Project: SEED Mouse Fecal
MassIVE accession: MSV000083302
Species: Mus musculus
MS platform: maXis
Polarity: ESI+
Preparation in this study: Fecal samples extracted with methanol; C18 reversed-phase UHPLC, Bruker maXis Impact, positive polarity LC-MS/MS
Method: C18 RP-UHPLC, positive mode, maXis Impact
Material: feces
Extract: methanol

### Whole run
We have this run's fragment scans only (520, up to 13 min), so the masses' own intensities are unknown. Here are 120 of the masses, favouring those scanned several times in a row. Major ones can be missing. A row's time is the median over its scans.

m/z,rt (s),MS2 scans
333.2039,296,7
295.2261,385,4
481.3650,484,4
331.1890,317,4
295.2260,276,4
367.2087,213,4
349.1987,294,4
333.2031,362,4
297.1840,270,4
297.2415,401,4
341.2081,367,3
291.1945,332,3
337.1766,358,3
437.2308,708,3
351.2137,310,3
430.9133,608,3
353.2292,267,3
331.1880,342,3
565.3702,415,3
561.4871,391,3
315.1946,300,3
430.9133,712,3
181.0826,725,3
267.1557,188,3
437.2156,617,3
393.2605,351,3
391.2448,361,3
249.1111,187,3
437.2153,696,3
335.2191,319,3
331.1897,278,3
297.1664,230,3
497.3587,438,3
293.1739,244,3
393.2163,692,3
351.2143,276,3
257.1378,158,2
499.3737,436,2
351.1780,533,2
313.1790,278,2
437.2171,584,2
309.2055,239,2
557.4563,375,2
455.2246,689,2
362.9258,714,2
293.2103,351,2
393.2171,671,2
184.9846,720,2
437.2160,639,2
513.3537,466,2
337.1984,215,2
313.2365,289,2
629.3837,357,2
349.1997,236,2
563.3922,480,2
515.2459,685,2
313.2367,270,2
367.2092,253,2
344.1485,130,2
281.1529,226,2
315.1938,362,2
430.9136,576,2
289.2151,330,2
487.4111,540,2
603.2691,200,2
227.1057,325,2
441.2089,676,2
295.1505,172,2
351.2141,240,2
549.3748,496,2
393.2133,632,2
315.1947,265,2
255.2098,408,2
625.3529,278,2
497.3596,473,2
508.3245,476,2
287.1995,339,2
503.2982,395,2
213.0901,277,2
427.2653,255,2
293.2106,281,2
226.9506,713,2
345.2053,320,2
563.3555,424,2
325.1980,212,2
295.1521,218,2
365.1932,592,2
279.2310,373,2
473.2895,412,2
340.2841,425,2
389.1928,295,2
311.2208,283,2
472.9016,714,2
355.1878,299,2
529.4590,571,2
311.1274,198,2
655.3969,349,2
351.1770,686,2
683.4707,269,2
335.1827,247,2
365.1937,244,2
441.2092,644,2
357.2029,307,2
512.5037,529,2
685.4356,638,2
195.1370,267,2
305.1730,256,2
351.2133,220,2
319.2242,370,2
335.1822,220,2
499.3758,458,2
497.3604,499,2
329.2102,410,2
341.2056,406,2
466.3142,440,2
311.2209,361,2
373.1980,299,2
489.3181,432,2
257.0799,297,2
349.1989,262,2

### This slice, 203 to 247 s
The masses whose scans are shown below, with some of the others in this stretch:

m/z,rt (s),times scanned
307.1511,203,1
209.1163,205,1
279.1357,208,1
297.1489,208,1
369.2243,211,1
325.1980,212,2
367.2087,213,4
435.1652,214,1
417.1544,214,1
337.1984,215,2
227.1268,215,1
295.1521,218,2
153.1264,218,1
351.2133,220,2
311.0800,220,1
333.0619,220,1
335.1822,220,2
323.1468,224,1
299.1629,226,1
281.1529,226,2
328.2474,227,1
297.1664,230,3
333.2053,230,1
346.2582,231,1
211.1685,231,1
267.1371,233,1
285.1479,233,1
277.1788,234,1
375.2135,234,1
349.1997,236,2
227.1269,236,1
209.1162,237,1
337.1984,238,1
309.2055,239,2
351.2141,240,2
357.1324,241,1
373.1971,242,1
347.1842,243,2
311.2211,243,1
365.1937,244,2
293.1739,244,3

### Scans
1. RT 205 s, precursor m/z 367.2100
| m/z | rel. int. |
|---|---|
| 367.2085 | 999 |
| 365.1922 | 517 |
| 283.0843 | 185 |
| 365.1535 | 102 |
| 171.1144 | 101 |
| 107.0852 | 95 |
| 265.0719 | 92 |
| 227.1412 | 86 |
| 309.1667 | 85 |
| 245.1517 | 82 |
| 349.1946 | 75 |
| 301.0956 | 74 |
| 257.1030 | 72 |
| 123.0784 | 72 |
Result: Ion formula probably C20H31O6+.

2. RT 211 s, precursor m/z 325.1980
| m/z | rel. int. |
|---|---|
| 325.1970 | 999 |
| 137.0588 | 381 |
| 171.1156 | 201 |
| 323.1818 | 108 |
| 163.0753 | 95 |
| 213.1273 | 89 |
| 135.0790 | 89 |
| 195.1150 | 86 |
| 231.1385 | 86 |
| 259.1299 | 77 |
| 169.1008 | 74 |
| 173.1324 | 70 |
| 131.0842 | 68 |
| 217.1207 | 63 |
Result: Fragments with one fitting formula: 171.1156 C13H15+, 169.1008 C13H13+, 131.0842 C10H11+.

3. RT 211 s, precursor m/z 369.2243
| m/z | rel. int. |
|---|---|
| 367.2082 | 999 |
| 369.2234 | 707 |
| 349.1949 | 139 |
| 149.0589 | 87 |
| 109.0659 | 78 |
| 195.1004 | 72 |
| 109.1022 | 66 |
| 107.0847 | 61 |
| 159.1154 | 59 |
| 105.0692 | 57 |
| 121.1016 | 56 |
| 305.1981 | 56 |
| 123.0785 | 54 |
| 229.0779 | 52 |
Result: Fragments with one fitting formula: 159.1154 C12H15+, 107.0847 C8H11+, 105.0692 C8H9+.

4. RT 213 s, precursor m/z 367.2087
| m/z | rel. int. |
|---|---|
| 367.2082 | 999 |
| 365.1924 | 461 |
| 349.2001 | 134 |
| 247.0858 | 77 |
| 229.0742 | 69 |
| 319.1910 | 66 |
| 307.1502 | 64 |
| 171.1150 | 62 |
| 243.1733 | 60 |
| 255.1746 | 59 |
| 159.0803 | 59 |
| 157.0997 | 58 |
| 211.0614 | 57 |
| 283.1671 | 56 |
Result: Fragments with one fitting formula: 157.0997 C12H13+.

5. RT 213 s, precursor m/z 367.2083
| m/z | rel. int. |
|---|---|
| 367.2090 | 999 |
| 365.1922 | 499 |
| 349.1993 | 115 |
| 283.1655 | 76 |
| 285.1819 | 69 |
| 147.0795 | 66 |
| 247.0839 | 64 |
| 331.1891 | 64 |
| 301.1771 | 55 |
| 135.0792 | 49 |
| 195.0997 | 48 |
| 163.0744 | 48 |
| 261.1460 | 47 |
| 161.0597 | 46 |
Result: Ion formula probably C18H32NaO6+.

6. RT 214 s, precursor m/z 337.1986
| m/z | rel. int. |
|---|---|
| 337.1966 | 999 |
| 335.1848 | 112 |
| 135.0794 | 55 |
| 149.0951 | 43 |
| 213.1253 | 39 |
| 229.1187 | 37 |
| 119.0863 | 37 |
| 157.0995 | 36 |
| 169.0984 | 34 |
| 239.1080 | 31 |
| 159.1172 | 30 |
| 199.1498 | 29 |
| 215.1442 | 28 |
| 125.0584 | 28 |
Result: Fragments with one fitting formula: 149.0951 C10H13O+, 135.0794 C9H11O+.

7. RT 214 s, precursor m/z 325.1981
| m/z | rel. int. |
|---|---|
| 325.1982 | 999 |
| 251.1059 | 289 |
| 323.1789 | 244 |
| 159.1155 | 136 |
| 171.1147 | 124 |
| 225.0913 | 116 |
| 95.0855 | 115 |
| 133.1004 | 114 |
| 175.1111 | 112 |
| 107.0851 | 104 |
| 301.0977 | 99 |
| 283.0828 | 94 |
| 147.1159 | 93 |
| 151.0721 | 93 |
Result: Fragments with one fitting formula: 159.1155 C12H15+, 147.1159 C11H15+, 107.0851 C8H11+, 95.0855 C7H11+.

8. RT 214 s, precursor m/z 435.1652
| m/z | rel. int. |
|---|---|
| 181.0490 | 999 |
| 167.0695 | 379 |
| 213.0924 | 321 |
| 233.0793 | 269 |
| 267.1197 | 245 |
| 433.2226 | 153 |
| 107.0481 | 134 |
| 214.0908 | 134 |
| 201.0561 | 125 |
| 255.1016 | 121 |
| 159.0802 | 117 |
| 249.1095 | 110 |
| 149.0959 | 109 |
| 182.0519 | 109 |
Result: Losses from the precursor: C6H12O6 to 255.1016. Fragments with one fitting formula: 167.0695 C9H11O3+.

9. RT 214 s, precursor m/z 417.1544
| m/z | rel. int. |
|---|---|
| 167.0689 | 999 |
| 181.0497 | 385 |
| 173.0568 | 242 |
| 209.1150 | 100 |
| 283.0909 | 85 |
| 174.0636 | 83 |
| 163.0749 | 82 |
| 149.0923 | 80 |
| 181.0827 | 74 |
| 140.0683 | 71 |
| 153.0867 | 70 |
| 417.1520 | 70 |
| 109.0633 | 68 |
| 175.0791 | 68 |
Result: Unassigned.

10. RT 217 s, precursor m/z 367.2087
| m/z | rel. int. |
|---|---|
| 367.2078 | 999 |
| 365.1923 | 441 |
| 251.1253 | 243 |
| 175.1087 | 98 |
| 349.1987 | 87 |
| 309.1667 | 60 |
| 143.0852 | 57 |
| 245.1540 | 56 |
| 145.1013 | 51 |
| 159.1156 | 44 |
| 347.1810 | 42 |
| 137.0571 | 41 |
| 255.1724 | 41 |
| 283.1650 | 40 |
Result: Ranked ion formulas (unconfirmed): C20H31O6+ 0.54. If C20H31O6+: assigned product ions: 349.1987 C20H29O5+, 309.1667 C17H25O5+, 255.1724 C18H23O+, 251.1253 C14H19O4+, 159.1156 C12H15+, 143.0852 C11H11+.

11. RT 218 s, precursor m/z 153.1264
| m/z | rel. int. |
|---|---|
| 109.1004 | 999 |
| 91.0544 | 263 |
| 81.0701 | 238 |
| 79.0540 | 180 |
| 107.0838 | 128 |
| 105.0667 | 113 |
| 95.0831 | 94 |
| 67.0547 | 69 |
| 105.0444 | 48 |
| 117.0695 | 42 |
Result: Ion formula C10H17O+; adduct and structure open. Estimated probability 0.99.
Ranked candidates for C10H16O [M+H]+: alpha-Campholenal, CC1=CCC(CC=O)C1(C)C 0.13 | 2-(3-propan-2-ylcyclopent-3-en-1-yl)acetaldehyde, CC(C)C1=CCC(CC=O)C1 0.04 | not listed 0.83
Annotated peaks: 109.1004: C8H13+ (loss of C2H4O) | 91.0544: C7H7+ | 81.0701: C6H9+ (loss of C4H8O) | 79.0540: C6H7+ (loss of C4H10O) | 67.0547: C5H7+ (loss of C5H10O)

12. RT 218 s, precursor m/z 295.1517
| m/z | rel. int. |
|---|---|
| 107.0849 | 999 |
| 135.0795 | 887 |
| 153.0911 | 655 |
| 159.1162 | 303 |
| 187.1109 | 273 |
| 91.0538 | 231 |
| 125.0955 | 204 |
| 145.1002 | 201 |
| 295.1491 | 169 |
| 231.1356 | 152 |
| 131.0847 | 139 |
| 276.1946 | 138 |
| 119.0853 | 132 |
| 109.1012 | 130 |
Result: Losses from the precursor: CH2O2 + H2O to 231.1356. Fragments with one fitting formula: 159.1162 C12H15+, 135.0795 C9H11O+, 131.0847 C10H11+, 125.0955 C8H13O+, 119.0853 C9H11+, 109.1012 C8H13+, 107.0849 C8H11+, 91.0538 C7H7+. Commonly read as 91.0538 (benzyl or tropylium), though other structures fit.

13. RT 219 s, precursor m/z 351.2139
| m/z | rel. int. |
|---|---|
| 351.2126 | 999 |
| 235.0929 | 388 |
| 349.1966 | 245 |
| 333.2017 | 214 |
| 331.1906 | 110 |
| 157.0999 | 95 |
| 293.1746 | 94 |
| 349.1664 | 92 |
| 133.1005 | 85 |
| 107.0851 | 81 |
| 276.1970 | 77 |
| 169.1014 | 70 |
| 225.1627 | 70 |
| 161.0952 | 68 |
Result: Losses from the precursor: H2O to 333.2017. Fragments with one fitting formula: 157.0999 C12H13+, 107.0851 C8H11+.

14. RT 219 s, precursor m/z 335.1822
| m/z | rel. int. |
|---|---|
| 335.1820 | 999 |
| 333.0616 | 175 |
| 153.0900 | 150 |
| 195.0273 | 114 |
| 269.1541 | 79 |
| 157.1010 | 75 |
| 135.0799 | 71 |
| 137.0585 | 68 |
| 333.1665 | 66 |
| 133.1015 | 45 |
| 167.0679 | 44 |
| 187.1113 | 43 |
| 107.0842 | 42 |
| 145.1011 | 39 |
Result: Ion formula probably C17H28NaO5+. This spectrum alone may not be enough to confirm it. Estimated probability 0.59.
Annotated peaks: 335.1820: precursor | 157.1010: C12H13+ | 153.0900: C9H13O2+ | 137.0585: C8H9O2+ | 135.0799: C9H11O+ | 107.0842: C8H11+

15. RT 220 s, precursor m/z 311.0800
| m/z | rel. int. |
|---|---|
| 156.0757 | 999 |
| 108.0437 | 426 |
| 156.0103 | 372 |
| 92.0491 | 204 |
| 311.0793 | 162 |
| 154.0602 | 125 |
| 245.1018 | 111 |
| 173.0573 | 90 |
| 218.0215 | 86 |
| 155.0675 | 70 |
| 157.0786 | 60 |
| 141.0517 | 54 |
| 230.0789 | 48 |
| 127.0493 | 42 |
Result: [M+H]+ of C12H14N4O4S, probably Sulfadimethoxine, COc1cc(NS(=O)(=O)c2ccc(N)cc2)nc(OC)n1. Estimated probability 0.79.
Ranked candidates for C12H14N4O4S [M+H]+: Sulfadimethoxine, COc1cc(NS(=O)(=O)c2ccc(N)cc2)nc(OC)n1 0.79 | sulphamoprine, COc1cc(OC)nc(NS(=O)(=O)c2ccc(N)cc2)n1 0.09 | Sulfadoxine, COc1ncnc(NS(=O)(=O)c2ccc(N)cc2)c1OC 0.05 | not listed 0.07
Annotated peaks: 311.0793: precursor | 245.1018: C12H13N4O2+ (loss of H2O2S) | 218.0215: C6H8N3O4S+ (*S(=O)(=O)Nc1cc(OC)nc(OC)n1) | 156.0757: C6H10N3O2+ (*Nc1cc(OC)nc(OC)n1) | 156.0103: C6H6NO2S+ (*S(=O)(=O)c1ccc(N)cc1) | 154.0602: C6H8N3O2+ (*Nc1cc(OC)nc(OC)n1) | 127.0493: C5H7N2O2+ | 108.0437: C6H6NO+ | 92.0491: C6H6N+ (*c1ccc(N)cc1)

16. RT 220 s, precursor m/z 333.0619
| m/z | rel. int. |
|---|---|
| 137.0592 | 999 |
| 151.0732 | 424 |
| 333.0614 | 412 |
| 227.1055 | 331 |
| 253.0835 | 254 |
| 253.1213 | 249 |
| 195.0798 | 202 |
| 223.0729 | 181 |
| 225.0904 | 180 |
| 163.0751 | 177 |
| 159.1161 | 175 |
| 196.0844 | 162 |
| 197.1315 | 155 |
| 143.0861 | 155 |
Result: Comes out with scan 15, and together they fit one molecule, C12H14N4O4S, as [M+H]+ there and [M+Na]+ here. So this ion is probably C12H14N4NaO4S+.

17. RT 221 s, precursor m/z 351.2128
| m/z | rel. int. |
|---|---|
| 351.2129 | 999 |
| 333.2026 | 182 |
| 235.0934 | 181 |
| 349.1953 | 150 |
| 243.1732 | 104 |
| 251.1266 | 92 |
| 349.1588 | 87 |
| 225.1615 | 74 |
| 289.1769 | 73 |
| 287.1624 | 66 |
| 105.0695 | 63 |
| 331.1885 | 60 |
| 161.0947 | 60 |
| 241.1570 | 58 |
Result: Ion formula probably C18H32NaO5+. This spectrum alone may not be enough to confirm it. Estimated probability 0.62.
Annotated peaks: 351.2129: precursor | 333.2026: C18H30NaO4+ (loss of H2O) | 243.1732: C17H23O+ | 241.1570: C17H21O+ | 235.0934: C11H16NaO4+ | 225.1615: C17H21+ | 161.0947: C11H13O+ | 105.0695: C8H9+

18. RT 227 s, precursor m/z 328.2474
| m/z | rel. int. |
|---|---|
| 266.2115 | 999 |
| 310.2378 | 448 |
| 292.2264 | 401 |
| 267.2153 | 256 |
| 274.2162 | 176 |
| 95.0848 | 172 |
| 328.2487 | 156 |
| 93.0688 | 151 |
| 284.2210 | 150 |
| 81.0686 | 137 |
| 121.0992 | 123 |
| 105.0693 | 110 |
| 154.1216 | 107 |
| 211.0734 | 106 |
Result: Ion formula C18H34NO4+; adduct and structure open.

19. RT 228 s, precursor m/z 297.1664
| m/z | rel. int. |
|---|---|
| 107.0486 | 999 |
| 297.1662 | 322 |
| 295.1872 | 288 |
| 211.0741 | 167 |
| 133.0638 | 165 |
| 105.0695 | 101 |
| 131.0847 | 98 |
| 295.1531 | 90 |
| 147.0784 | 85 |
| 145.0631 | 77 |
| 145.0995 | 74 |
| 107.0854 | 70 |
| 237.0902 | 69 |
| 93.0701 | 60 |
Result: Fragments with one fitting formula: 131.0847 C10H11+, 107.0854 C8H11+, 105.0695 C8H9+.

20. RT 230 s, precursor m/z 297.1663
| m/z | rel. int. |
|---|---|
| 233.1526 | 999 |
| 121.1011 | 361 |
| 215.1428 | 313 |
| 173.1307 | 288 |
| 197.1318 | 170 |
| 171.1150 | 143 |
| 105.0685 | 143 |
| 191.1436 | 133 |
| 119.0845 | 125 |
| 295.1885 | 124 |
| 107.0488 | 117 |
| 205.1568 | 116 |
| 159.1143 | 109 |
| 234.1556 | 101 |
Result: Fragments with one fitting formula: 173.1307 C13H17+, 119.0845 C9H11+.

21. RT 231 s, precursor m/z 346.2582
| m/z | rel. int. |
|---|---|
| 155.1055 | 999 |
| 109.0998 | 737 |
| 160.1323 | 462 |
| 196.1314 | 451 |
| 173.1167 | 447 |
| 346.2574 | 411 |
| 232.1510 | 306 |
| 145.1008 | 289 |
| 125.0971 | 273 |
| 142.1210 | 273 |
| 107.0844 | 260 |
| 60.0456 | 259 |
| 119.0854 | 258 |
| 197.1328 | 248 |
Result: Ion C18H36NO5+, likely [M+H]+ of C18H35NO5; structure open. Estimated probability 0.78.
Annotated peaks: 346.2574: precursor | 173.1167: C9H17O3+ | 160.1323: C8H18NO2+ | 155.1055: C9H15O2+ | 142.1210: C8H16NO+ | 119.0854: C9H11+ | 109.0998: C8H13+ | 107.0844: C8H11+

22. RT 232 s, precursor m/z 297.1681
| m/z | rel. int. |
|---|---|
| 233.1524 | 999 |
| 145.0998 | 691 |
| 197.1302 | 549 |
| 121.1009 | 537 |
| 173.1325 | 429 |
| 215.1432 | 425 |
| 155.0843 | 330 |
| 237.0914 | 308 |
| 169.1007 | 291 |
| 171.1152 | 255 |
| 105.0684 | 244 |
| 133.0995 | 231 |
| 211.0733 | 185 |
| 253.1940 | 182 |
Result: Ion C16H25O5+, likely [M+H]+ of C16H24O5; structure open. Estimated probability 0.79.
Annotated peaks: 233.1524: C15H21O2+ (loss of CH2O2 + H2O) | 171.1152: C13H15+ | 169.1007: C13H13+ | 155.0843: C12H11+ | 105.0684: C8H9+

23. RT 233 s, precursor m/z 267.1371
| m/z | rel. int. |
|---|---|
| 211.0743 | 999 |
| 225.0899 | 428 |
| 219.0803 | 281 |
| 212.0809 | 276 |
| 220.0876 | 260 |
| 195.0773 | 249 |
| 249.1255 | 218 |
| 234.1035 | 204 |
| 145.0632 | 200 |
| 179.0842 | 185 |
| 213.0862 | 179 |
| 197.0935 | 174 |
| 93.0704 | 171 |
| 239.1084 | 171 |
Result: Ion formula C18H19O2+; adduct and structure open. Estimated probability 0.96.
Ranked candidates for C18H18O2 [M+H]+: Juncusol, C=Cc1c(C)c(O)cc2c1-c1ccc(O)c(C)c1CC2 0.11 | not listed 0.89
Annotated peaks: 249.1255: C18H17O+ (loss of H2O) | 225.0899: C15H13O2+ (loss of C3H6) | 220.0876: C16H12O+• | 212.0809: C14H12O2+• | 211.0743: C14H11O2+ (loss of C4H8) | 179.0842: C14H11+ (loss of C4H8O2) | 145.0632: C10H9O+

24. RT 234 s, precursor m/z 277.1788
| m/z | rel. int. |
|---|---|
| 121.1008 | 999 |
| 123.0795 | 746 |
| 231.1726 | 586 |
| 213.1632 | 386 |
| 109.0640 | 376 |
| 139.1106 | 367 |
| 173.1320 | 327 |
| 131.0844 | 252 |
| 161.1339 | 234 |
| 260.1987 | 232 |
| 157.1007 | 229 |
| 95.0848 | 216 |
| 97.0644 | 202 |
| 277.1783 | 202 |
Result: Tentatively 13-Keto-8(14)-Podocarpen-18-oic acid, CC1(C(=O)O)CCCC2(C)C3CCC(=O)C=C3CCC12 (C17H24O3, [M+H]+). Estimated probability 0.57.
Ranked candidates for C17H24O3 [M+H]+: 13-Keto-8(14)-Podocarpen-18-oic acid, CC1(C(=O)O)CCCC2(C)C3CCC(=O)C=C3CCC12 0.57 | not listed 0.43
Annotated peaks: 277.1783: precursor | 231.1726: C16H23O+ (loss of CH2O2) | 213.1632: C16H21+ (loss of CH2O2 + H2O) | 173.1320: C13H17+ | 157.1007: C12H13+ | 139.1106: C9H15O+ | 131.0844: C10H11+ | 123.0795: C8H11O+ | 109.0640: C7H9O+ | 97.0644: C6H9O+ | 95.0848: C7H11+

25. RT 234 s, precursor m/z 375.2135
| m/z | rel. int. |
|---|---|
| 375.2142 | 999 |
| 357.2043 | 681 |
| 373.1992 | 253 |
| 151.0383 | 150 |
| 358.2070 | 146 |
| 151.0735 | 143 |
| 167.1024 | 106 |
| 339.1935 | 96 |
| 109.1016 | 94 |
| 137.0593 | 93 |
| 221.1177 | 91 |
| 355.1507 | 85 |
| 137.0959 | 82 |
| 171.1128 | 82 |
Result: Fragments with one fitting formula: 137.0959 C9H13O+, 137.0593 C8H9O2+.

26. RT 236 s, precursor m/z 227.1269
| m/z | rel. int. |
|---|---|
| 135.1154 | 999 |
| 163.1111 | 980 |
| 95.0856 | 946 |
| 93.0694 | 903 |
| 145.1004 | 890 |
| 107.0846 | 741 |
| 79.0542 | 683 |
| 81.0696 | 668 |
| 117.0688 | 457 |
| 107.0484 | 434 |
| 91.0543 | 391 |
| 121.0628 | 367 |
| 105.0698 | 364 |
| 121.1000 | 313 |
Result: Ion formula C12H19O4+; adduct and structure open. Another ion of the same compound would help confirm this. Estimated probability 0.97.
Annotated peaks: 163.1111: C11H15O+ (loss of CH2O2 + H2O) | 135.1154: C10H15+ (loss of C2H4O4) | 117.0688: C9H9+ | 107.0846: C8H11+ | 107.0484: C7H7O+ | 105.0698: C8H9+ | 95.0856: C7H11+ | 93.0694: C7H9+ | 91.0543: C7H7+ | 81.0696: C6H9+ | 79.0542: C6H7+

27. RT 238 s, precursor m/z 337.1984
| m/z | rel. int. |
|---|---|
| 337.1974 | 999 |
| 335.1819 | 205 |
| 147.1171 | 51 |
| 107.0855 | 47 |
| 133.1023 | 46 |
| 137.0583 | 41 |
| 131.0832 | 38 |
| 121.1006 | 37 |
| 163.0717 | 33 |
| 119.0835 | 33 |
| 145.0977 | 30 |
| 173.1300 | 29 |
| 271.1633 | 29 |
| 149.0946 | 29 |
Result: Ranked ion formulas (unconfirmed): C19H29O5+ 0.54. If right, neutral C19H28O5, [M+H]+. If C19H29O5+: fragment formulas: 149.0946 C10H13O+, 137.0583 C8H9O2+, 107.0855 C8H11+.

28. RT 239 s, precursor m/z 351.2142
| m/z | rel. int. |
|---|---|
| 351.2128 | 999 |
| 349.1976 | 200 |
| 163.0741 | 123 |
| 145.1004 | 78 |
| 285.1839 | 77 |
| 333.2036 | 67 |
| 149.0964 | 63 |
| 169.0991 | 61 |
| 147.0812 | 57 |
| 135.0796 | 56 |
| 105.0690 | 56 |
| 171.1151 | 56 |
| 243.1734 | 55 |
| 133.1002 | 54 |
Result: Ion formula probably C20H31O5+. Estimated probability 0.55.
Ranked candidates for C20H30O5 [M+H]+: CC1C2=CC(=O)OC2(O)CC2C1C(O)CC1C(C)(CO)CCCC21C 0.44 | not listed 0.56
Annotated peaks: 351.2128: precursor | 333.2036: C20H29O4+ (loss of H2O) | 285.1839: C19H25O2+ | 243.1734: C17H23O+ | 171.1151: C13H15+ | 163.0741: C10H11O2+ | 135.0796: C9H11O+ | 105.0690: C8H9+

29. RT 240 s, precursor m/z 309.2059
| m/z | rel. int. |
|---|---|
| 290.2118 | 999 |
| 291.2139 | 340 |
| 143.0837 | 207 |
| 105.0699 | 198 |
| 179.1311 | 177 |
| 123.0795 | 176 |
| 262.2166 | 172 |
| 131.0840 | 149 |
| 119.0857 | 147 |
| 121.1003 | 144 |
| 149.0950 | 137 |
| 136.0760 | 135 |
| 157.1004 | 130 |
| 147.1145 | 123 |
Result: Fragments with one fitting formula: 149.0950 C10H13O+, 131.0840 C10H11+, 123.0795 C8H11O+, 105.0699 C8H9+.

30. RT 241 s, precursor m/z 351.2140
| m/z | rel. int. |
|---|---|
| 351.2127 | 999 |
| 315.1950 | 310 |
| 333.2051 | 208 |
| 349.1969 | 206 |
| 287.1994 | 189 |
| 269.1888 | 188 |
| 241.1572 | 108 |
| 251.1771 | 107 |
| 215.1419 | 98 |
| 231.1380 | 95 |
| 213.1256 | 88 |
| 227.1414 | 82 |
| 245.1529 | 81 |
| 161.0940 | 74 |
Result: Ion formula probably C20H31O5+. Another ion of the same compound would help confirm this. Estimated probability 0.87.
Annotated peaks: 351.2127: precursor | 333.2051: C20H29O4+ (loss of H2O) | 287.1994: C19H27O2+ (loss of CH2O2 + H2O) | 269.1888: C19H25O+ | 251.1771: C19H23+ | 245.1529: C16H21O2+ | 241.1572: C17H21O+ | 215.1419: C15H19O+

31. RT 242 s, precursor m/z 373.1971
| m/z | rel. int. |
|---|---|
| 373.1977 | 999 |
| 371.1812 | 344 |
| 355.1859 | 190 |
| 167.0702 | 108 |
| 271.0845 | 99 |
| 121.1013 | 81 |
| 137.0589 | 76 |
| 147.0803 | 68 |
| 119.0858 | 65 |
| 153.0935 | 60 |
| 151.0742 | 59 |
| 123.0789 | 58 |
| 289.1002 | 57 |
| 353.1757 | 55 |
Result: Ion formula C20H30NaO5+; adduct and structure open.

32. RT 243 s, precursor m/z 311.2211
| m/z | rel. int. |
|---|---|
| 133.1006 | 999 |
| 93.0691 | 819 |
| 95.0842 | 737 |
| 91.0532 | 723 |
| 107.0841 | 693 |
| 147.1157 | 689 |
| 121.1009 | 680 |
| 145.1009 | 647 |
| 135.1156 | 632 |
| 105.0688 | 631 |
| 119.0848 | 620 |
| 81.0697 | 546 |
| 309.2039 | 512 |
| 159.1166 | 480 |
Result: Ion C18H31O4+, likely [M+H]+ of C18H30O4; structure open. Estimated probability 0.72.
Annotated peaks: 159.1166: C12H15+ | 147.1157: C11H15+ | 135.1156: C10H15+ | 119.0848: C9H11+ | 107.0841: C8H11+ | 105.0688: C8H9+ | 95.0842: C7H11+ | 93.0691: C7H9+ | 91.0532: C7H7+ | 81.0697: C6H9+

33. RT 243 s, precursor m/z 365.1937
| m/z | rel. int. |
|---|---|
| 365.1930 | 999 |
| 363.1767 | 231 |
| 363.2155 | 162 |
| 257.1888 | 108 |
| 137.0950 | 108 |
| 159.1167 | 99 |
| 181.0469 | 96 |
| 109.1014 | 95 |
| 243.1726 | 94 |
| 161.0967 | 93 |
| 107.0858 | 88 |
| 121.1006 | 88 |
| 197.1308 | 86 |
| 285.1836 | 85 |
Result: Ion formula probably C20H29O6+. Estimated probability 0.55.
Annotated peaks: 365.1930: precursor | 285.1836: C19H25O2+ (loss of CH4O4) | 257.1888: C18H25O+ | 243.1726: C17H23O+ | 197.1308: C15H17+ | 159.1167: C12H15+ | 137.0950: C9H13O+ | 109.1014: C8H13+ | 107.0858: C8H11+

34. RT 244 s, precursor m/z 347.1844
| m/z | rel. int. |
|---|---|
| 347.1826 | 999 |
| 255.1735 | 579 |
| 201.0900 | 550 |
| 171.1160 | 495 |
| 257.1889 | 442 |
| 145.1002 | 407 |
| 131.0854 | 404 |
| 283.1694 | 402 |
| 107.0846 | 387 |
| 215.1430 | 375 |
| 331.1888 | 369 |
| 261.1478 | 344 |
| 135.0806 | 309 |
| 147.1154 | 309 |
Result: Ion C20H27O5+, likely [M+H]+ of C20H26O5; structure open. Estimated probability 0.73.
Annotated peaks: 347.1826: precursor | 261.1478: C16H21O3+ (loss of C4H6O2) | 257.1889: C18H25O+ (loss of C2H2O4) | 255.1735: C18H23O+ (loss of C2H4O4) | 201.0900: C13H13O2+ | 171.1160: C13H15+ | 147.1154: C11H15+ | 135.0806: C9H11O+ | 131.0854: C10H11+ | 107.0846: C8H11+

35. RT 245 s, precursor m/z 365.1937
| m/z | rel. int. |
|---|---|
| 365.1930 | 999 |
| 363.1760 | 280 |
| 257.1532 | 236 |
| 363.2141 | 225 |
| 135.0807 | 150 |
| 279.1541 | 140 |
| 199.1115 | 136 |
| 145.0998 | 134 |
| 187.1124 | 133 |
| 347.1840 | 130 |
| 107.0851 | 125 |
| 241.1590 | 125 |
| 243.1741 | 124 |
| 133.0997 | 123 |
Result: Ion formula probably C20H29O6+. Estimated probability 0.55.
Annotated peaks: 365.1930: precursor | 347.1840: C20H27O5+ (loss of H2O) | 199.1115: C14H15O+ | 107.0851: C8H11+

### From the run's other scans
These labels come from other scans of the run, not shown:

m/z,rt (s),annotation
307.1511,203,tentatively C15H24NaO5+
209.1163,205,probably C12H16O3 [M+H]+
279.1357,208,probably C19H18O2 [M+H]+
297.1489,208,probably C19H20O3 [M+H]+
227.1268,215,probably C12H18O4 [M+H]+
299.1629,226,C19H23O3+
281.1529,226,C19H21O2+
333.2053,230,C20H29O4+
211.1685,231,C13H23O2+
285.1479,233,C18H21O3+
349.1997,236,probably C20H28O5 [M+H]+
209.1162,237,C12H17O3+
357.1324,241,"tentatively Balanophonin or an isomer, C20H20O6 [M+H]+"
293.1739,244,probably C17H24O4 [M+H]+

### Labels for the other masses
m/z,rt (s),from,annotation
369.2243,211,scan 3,unlabelled
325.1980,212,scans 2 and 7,unlabelled
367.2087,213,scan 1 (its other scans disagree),tentatively C20H31O6+
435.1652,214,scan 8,unlabelled
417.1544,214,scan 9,unlabelled
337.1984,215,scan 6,unlabelled
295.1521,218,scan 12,unlabelled
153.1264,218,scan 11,C10H17O+
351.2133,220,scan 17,tentatively C18H32NaO5+
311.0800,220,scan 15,"likely Sulfadimethoxine, C12H14N4O4S [M+H]+, often an added standard"
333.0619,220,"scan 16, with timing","probably [M+Na]+ of the molecule that gives 311.0800 (likely Sulfadimethoxine), often an added standard"
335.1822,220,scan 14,tentatively C17H28NaO5+
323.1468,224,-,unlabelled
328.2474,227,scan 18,probably C18H34NO4+
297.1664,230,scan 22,probably C16H24O5 [M+H]+
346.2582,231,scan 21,probably C18H35NO5 [M+H]+
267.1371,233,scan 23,C18H19O2+
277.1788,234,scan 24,"tentatively 13-Keto-8(14)-Podocarpen-18-oic acid, C17H24O3 [M+H]+"
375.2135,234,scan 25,unlabelled
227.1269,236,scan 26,probably C12H19O4+
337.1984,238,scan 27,unlabelled
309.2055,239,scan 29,unlabelled
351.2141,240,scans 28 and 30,tentatively C20H31O5+
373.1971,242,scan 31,probably C20H30NaO5+
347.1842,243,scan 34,probably C20H26O5 [M+H]+
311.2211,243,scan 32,probably C18H30O4 [M+H]+
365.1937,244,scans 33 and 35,tentatively C20H29O6+

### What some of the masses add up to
- At 220 s, 2 masses probably come from one molecule, likely Sulfadimethoxine (C12H14N4O4S), often an added standard: 311.0800 [M+H]+ and 333.0619 [M+Na]+.